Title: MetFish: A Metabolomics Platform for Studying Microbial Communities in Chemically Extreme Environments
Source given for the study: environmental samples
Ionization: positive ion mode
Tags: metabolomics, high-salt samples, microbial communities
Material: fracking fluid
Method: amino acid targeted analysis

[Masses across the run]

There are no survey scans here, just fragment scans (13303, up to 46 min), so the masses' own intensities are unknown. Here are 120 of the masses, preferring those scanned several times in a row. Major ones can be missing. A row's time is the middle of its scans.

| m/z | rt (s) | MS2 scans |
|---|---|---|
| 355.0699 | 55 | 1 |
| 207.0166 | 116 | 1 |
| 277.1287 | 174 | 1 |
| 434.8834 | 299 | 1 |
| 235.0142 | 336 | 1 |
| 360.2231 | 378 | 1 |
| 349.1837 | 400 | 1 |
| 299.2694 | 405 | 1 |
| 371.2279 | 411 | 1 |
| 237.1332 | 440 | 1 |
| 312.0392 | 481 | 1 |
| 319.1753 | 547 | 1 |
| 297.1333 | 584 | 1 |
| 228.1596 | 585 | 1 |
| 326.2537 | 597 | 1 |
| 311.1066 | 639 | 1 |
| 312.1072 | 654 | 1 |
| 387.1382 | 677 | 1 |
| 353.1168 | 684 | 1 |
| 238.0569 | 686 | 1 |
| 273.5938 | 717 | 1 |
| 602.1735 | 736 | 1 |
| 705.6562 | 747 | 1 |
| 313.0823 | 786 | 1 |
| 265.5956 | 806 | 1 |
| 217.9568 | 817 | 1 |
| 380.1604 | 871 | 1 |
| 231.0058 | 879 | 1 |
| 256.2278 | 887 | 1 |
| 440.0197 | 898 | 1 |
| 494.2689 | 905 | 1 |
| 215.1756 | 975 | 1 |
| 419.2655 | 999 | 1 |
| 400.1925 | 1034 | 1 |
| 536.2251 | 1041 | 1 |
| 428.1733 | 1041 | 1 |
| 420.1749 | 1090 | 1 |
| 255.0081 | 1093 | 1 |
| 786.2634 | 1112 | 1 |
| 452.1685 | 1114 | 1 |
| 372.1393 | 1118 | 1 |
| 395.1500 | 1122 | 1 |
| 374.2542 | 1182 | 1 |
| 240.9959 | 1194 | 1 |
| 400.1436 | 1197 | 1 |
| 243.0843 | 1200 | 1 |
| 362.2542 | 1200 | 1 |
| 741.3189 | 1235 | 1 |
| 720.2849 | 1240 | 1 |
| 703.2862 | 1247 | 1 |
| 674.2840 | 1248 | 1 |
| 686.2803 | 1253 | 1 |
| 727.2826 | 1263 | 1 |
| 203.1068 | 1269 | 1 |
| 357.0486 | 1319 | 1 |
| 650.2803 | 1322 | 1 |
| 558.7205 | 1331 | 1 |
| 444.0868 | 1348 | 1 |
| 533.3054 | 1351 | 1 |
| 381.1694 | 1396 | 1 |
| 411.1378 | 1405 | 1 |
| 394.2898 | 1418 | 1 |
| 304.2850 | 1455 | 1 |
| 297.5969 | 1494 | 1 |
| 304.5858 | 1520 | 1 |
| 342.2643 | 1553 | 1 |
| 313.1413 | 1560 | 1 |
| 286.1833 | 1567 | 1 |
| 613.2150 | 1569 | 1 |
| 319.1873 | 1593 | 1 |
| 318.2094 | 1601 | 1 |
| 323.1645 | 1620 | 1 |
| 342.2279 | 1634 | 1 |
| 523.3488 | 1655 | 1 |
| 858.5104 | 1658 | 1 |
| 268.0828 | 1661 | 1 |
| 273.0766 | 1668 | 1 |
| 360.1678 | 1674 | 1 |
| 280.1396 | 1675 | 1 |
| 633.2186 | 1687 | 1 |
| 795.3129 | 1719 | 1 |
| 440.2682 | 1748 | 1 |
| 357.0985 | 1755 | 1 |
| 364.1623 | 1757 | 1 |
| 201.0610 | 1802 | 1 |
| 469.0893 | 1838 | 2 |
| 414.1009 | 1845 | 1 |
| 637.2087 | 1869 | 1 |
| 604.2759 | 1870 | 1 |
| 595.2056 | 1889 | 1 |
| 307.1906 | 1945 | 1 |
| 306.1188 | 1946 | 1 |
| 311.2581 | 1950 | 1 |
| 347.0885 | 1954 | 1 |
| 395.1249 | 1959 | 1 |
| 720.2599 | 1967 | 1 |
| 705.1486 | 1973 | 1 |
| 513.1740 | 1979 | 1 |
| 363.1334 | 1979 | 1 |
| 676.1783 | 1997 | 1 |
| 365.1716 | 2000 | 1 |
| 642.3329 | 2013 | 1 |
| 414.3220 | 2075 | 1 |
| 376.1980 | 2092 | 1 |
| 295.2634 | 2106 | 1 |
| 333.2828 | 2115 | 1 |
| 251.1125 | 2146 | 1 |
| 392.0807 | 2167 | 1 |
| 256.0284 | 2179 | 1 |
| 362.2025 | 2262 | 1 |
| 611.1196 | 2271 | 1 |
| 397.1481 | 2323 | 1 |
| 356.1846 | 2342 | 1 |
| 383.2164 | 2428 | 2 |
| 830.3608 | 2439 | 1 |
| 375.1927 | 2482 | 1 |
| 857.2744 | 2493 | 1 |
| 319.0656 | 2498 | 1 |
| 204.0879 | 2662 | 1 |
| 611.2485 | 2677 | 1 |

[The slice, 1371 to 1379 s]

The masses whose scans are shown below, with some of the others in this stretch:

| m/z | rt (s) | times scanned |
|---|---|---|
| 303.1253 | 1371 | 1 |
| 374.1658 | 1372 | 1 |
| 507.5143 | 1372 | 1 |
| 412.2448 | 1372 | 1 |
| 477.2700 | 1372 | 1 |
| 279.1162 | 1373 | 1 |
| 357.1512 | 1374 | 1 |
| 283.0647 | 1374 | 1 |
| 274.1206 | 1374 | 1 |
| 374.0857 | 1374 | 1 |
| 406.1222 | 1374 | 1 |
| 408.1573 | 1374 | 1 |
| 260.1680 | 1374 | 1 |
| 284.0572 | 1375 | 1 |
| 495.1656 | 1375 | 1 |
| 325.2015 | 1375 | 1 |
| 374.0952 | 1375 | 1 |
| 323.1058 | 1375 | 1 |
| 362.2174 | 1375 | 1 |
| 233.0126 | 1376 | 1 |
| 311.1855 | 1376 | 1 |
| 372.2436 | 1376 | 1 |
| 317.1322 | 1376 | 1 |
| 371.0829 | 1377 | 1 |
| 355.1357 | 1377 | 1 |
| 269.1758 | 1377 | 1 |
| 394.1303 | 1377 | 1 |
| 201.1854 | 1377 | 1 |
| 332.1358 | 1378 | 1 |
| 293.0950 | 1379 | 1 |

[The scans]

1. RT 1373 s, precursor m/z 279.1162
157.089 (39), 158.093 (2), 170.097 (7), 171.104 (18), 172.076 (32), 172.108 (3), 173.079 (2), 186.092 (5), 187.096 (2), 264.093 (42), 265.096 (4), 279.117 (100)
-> [M+H]+ of C14H18N2O2S; a weak lead is 5-(dimethylamino)-N,N-dimethylnaphthalene-1-sulfonamide, CN(C)c1cccc2c(S(=O)(=O)N(C)C)cccc12 or something close to it. Likely class: Naphthalenes.
Peak formulas, by exact mass: 157.089 C11H11N+•; 172.076 C11H10NO+; 186.092 C12H12NO+; 264.093 C13H16N2O2S+•; 279.117 C14H19N2O2S+ (precursor)
Chance of each structure for C14H18N2O2S [M+H]+: 18% 5-(dimethylamino)-N,N-dimethylnaphthalene-1-sulfonamide, CN(C)c1cccc2c(S(=O)(=O)N(C)C)cccc12; 18% 5-(dimethylamino)-N-ethylnaphthalene-1-sulfonamide, CCNS(=O)(=O)c1cccc2c(N(C)C)cccc12; 64% something else

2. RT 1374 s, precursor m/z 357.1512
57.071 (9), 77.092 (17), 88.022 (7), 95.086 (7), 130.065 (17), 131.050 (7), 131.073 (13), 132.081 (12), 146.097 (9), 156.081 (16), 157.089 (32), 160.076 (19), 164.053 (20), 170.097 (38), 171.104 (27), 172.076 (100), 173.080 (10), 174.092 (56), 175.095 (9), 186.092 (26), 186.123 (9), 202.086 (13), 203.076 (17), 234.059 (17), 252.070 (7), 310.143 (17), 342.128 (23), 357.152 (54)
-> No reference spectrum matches. No formula scored well. Small ions: 156.081 C11H10N+, 146.097 C10H12N+, 132.081 C9H10N+, 130.065 C9H8N+, 95.086 C7H11+, 57.071 C4H9+. Often a marker: 130.065 (indole methylene); isomers are possible.

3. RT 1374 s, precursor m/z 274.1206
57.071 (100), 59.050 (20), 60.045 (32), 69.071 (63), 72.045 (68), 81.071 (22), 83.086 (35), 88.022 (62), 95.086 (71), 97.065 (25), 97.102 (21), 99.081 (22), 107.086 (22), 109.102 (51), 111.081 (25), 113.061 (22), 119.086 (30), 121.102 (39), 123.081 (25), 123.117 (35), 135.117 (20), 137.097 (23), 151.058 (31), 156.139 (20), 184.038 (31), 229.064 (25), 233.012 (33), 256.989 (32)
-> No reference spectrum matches. Formula candidates: C12H21NO4P+, score 0.34. Neutral losses: C2H7N to 229.064. Small ions: 156.139 C9H18NO+, 137.097 C9H13O+, 135.117 C10H15+, 123.117 C9H15+, 123.081 C8H11O+, 121.102 C9H13+, 119.086 C9H11+, 113.061 C6H9O2+, 111.081 C7H11O+, 109.102 C8H13+, 107.086 C8H11+, 99.081 C6H11O+, 97.102 C7H13+, 97.065 C6H9O+, 95.086 C7H11+, 83.086 C6H11+, 81.071 C6H9+, 72.045 C3H6NO+, 69.071 C5H9+, 60.045 C2H6NO+, 59.050 C3H7O+, 57.071 C4H9+.

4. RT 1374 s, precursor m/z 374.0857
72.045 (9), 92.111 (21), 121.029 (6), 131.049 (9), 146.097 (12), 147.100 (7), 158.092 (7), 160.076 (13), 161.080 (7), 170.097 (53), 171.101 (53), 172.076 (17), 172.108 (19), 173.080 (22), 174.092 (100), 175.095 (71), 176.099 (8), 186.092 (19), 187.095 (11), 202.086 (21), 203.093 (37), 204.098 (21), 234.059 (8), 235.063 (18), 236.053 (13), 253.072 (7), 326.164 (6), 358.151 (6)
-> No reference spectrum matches. No formula scored well. Small ions: 146.097 C10H12N+, 72.045 C3H6NO+.

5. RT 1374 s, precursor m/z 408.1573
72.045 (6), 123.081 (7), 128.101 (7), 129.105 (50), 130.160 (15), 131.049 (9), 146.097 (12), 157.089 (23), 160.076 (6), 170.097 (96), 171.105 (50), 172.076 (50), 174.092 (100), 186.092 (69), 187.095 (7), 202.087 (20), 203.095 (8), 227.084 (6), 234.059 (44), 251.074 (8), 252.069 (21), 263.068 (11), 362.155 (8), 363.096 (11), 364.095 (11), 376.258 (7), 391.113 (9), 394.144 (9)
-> Tentative composition C19H26N3O5S+.
Peak formulas, by exact mass: 72.045 C3H6NO+; 123.081 C8H11O+; 130.160 C8H20N+; 131.049 C9H7O+; 146.097 C10H12N+; 157.089 C11H11N+•; 160.076 C10H10NO+; 172.076 C11H10NO+; 186.092 C12H12NO+; 202.087 C12H12NO2+; 234.059 C12H12NO2S+; 251.074 C13H15O3S+; 263.068 C12H11N2O5+; 362.155 C18H24N3O3S+; 394.144 C18H24N3O5S+

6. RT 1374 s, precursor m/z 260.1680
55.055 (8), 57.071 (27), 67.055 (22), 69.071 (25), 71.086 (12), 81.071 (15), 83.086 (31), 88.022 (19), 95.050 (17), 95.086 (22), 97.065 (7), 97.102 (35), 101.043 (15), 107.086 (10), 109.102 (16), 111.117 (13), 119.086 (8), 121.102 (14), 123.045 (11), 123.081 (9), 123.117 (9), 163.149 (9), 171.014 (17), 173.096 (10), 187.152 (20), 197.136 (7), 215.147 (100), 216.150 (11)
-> Tentative composition C13H26NO2S+.
Peak formulas, by exact mass: 55.055 C4H7+; 57.071 C4H9+; 67.055 C5H7+; 69.071 C5H9+; 71.086 C5H11+; 81.071 C6H9+; 83.086 C6H11+; 88.022 C3H6NS+; 95.050 C6H7O+; 95.086 C7H11+; 97.065 C6H9O+; 97.102 C7H13+; 101.043 C5H9S+; 107.086 C8H11+; 109.102 C8H13+; 111.117 C8H15+; 119.086 C9H11+; 121.102 C9H13+; 123.045 C7H7O2+; 123.081 C8H11O+; 123.117 C9H15+; 163.149 C12H19+; 187.152 C11H23S+; 197.136 C12H21S+; 215.147 C12H23OS+

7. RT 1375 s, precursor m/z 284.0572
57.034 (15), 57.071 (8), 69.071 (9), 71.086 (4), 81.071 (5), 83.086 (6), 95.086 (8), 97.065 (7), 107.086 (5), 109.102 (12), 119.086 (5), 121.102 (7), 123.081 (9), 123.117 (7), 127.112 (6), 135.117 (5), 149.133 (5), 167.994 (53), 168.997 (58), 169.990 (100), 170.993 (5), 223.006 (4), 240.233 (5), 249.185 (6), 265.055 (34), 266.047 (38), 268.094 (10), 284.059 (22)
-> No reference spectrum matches. No formula scored well. Neutral losses: H2O to 266.047. Small ions: 83.086 C6H11+, 69.071 C5H9+, 57.071 C4H9+, 57.034 C3H5O+.

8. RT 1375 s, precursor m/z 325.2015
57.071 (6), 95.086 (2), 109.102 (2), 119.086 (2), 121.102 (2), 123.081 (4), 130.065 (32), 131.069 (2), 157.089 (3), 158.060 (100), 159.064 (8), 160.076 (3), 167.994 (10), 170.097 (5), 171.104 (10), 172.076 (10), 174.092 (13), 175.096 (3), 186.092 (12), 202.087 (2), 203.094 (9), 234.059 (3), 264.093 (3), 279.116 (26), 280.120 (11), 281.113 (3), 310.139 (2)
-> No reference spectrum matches. No formula scored well. Small ions: 130.065 C9H8N+, 57.071 C4H9+. Often a marker: 130.065 (indole methylene); isomers are possible.

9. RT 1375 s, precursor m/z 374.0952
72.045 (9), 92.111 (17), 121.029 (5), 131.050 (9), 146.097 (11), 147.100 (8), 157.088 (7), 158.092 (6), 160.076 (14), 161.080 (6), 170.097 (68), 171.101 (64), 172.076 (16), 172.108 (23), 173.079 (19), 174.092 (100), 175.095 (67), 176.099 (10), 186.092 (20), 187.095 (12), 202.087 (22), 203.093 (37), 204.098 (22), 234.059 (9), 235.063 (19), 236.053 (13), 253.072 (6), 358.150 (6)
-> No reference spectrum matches. No formula scored well. Small ions: 146.097 C10H12N+, 72.045 C3H6NO+.

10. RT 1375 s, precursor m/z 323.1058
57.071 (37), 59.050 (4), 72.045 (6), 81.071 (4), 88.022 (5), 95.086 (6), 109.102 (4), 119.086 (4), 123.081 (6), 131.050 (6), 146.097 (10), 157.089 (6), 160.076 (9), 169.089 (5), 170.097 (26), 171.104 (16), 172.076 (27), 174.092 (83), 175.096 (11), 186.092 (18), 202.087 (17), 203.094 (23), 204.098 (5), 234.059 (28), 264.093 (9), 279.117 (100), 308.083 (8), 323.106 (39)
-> [M+H]+ of C15H18N2O4S; a weak lead is CN(C)c1cccc2c(S(=O)(=O)N(C)CC(=O)O)cccc12 or something close to it.
Peak formulas, by exact mass: 57.071 C4H9+; 59.050 C3H7O+; 72.045 C3H6NO+; 81.071 C6H9+; 88.022 C3H6NS+; 95.086 C7H11+; 109.102 C8H13+; 119.086 C9H11+; 123.081 C8H11O+; 131.050 C9H7O+; 146.097 C10H12N+; 160.076 C10H10NO+; 172.076 C11H10NO+; 186.092 C12H12NO+; 202.087 C12H12NO2+; 203.094 C12H13NO2+•; 234.059 C12H12NO2S+; 279.117 C14H19N2O2S+; 323.106 C15H19N2O4S+ (precursor)

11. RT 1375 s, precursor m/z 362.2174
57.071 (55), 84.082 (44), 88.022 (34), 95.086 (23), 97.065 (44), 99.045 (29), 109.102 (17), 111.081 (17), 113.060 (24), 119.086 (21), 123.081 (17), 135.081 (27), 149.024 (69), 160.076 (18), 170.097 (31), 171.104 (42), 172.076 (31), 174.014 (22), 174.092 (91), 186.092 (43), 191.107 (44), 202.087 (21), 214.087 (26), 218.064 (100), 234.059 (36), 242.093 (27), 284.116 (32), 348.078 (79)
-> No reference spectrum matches. No formula scored well. Small ions: 123.081 C8H11O+, 119.086 C9H11+, 113.060 C6H9O2+, 111.081 C7H11O+, 109.102 C8H13+, 99.045 C5H7O2+, 97.065 C6H9O+, 95.086 C7H11+, 84.082 C5H10N+, 57.071 C4H9+. Often a marker: 84.082 (lysine or pipecolate immonium); isomers are possible.

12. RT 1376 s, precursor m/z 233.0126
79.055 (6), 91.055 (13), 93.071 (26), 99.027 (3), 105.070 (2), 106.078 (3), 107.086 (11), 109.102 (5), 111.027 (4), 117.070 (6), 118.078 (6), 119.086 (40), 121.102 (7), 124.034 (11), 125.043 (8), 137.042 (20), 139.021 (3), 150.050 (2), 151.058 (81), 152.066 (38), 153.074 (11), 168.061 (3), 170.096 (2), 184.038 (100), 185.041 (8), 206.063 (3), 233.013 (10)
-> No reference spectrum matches. No formula scored well. Small ions: 93.071 C7H9+, 91.055 C7H7+, 79.055 C6H7+.

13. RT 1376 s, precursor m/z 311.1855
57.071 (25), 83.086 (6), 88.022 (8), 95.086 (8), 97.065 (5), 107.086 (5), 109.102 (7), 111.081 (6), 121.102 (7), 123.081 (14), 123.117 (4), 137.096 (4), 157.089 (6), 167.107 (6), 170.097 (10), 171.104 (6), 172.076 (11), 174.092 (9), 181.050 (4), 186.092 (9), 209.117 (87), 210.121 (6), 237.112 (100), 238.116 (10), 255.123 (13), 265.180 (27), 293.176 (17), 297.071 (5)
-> Tentative composition C17H27O5+.
Peak formulas, by exact mass: 57.071 C4H9+; 83.086 C6H11+; 95.086 C7H11+; 97.065 C6H9O+; 107.086 C8H11+; 109.102 C8H13+; 111.081 C7H11O+; 121.102 C9H13+; 123.081 C8H11O+; 123.117 C9H15+; 137.096 C9H13O+; 167.107 C10H15O2+; 181.050 C9H9O4+; 209.117 C12H17O3+; 237.112 C13H17O4+; 265.180 C16H25O3+; 293.176 C17H25O4+

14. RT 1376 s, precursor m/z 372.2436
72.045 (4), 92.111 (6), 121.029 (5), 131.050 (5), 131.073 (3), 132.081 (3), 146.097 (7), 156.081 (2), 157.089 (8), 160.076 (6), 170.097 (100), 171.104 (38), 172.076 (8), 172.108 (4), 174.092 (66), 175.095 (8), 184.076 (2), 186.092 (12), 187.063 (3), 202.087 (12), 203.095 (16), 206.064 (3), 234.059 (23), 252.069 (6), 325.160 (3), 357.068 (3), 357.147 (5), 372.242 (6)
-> Tentative composition C25H30N3+.
Peak formulas, by exact mass: 146.097 C10H12N+; 372.242 C25H30N3+ (precursor)

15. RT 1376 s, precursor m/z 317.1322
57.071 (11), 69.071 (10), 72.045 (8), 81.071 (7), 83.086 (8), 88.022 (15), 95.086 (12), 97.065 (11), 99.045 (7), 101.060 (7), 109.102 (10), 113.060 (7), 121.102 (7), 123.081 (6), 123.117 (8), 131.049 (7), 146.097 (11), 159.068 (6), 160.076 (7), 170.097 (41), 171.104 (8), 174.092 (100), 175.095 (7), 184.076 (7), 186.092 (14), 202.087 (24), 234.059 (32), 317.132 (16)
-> Tentative composition C17H21N2O2S+. This ion alone may not settle the call.
Peak formulas, by exact mass: 57.071 C4H9+; 69.071 C5H9+; 72.045 C3H6NO+; 81.071 C6H9+; 83.086 C6H11+; 88.022 C3H6NS+; 95.086 C7H11+; 97.065 C6H9O+; 99.045 C5H7O2+; 101.060 C5H9O2+; 109.102 C8H13+; 113.060 C6H9O2+; 121.102 C9H13+; 123.081 C8H11O+; 123.117 C9H15+; 131.049 C9H7O+; 146.097 C10H12N+; 160.076 C10H10NO+; 184.076 C12H10NO+; 186.092 C12H12NO+; 202.087 C12H12NO2+; 234.059 C12H12NO2S+; 317.132 C17H21N2O2S+ (precursor)

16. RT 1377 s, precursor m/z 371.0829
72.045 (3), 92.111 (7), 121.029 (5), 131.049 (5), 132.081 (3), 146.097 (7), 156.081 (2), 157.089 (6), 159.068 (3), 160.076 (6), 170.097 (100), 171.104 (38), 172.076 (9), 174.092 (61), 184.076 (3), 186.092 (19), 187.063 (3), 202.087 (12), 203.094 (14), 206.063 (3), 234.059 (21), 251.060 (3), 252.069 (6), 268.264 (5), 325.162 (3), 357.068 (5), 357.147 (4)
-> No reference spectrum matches. Formula candidates: C20H16N2NaO2S+, score 0.09. Small ions: 146.097 C10H12N+.

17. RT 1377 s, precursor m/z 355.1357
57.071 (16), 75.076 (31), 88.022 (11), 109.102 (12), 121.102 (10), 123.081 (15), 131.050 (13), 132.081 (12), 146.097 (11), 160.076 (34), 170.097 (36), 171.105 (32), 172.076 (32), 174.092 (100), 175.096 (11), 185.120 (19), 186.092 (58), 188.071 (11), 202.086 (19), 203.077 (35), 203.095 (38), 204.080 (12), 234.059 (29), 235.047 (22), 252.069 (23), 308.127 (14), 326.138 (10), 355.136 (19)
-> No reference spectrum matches. No formula scored well. Small ions: 146.097 C10H12N+, 132.081 C9H10N+, 123.081 C8H11O+, 121.102 C9H13+, 109.102 C8H13+, 57.071 C4H9+.

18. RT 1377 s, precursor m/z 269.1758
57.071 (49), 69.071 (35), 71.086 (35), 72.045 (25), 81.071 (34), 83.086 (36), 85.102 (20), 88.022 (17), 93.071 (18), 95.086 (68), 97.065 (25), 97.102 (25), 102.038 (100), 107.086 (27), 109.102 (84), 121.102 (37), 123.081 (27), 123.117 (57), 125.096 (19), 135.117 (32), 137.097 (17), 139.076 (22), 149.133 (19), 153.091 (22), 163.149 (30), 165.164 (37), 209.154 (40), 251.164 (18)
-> Ion formula C15H25O4+; adduct and structure open.
Peak formulas, by exact mass: 57.071 C4H9+; 69.071 C5H9+; 71.086 C5H11+; 81.071 C6H9+; 83.086 C6H11+; 85.102 C6H13+; 93.071 C7H9+; 95.086 C7H11+; 97.065 C6H9O+; 97.102 C7H13+; 107.086 C8H11+; 109.102 C8H13+; 121.102 C9H13+; 123.081 C8H11O+; 123.117 C9H15+; 125.096 C8H13O+; 135.117 C10H15+; 137.097 C9H13O+; 139.076 C8H11O2+; 149.133 C11H17+; 153.091 C9H13O2+; 163.149 C12H19+; 165.164 C12H21+; 209.154 C13H21O2+; 251.164 C15H23O3+

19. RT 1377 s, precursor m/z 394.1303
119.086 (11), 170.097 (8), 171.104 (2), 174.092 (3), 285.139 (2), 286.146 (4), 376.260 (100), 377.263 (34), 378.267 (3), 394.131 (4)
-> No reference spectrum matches. No formula scored well. Small ions: 119.086 C9H11+.

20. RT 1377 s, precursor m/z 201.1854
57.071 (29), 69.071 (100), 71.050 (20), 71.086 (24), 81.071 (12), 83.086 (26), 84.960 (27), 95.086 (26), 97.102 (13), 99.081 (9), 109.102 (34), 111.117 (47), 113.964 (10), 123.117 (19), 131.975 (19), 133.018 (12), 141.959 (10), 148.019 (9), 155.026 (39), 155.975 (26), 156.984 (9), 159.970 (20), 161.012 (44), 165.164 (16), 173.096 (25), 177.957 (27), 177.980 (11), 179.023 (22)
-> Ion formula C12H25O2+; adduct and structure open.
Peak formulas, by exact mass: 57.071 C4H9+; 69.071 C5H9+; 71.050 C4H7O+; 71.086 C5H11+; 81.071 C6H9+; 83.086 C6H11+; 95.086 C7H11+; 97.102 C7H13+; 99.081 C6H11O+; 109.102 C8H13+; 111.117 C8H15+; 123.117 C9H15+; 165.164 C12H21+
Chance of each structure for C12H24O2 [M+H]+: 13% dodec-3-ene-1,12-diol, OCCC=CCCCCCCCCO; 10% dodec-2-ene-1,12-diol, OCC=CCCCCCCCCCO; 4% 3,4-dibutyloxolan-2-ol, CCCCC1COC(O)C1CCCC; 73% something else

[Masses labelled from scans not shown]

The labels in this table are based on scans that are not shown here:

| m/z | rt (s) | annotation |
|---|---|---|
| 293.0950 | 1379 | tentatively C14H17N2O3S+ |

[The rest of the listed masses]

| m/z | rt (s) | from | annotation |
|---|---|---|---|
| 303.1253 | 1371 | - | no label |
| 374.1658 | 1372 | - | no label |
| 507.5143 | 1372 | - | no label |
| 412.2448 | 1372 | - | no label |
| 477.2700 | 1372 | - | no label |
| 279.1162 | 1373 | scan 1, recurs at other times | tentatively 5-(dimethylamino)-N,N-dimethylnaphthalene-1-sulfonamide or an isomer, C14H18N2O2S [M+H]+ (perhaps background, or a peak's tail) |
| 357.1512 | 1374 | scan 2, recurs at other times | no label (perhaps background, or a peak's tail) |
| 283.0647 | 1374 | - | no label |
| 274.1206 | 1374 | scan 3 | no label |
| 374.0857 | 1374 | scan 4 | no label |
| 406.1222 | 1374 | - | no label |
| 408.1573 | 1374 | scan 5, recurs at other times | tentatively C19H26N3O5S+ (perhaps background, or a peak's tail) |
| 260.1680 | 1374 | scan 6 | tentatively C13H26NO2S+ |
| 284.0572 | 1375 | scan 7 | no label |
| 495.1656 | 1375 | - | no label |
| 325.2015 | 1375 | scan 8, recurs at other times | no label (perhaps background, or a peak's tail) |
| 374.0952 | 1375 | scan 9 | no label |
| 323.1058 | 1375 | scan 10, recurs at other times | tentatively CN(C)c1cccc2c(S(=O)(=O)N(C)CC(=O)O)cccc12 or an isomer, C15H18N2O4S [M+H]+ (perhaps background, or a peak's tail) |
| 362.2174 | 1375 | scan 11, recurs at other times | no label (perhaps background, or a peak's tail) |
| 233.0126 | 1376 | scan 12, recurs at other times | no label (perhaps background, or a peak's tail) |
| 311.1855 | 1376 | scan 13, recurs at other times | tentatively C17H27O5+ (perhaps background, or a peak's tail) |
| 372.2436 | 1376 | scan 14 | tentatively C25H30N3+ |
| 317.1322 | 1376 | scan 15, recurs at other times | tentatively C17H21N2O2S+ (perhaps background, or a peak's tail) |
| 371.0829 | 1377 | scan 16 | no label |
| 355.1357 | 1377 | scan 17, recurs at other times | no label (perhaps background, or a peak's tail) |
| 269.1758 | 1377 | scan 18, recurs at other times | C15H25O4+ (perhaps background, or a peak's tail) |
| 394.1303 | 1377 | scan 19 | no label |
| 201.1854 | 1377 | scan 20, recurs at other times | C12H25O2+ (perhaps background, or a peak's tail) |
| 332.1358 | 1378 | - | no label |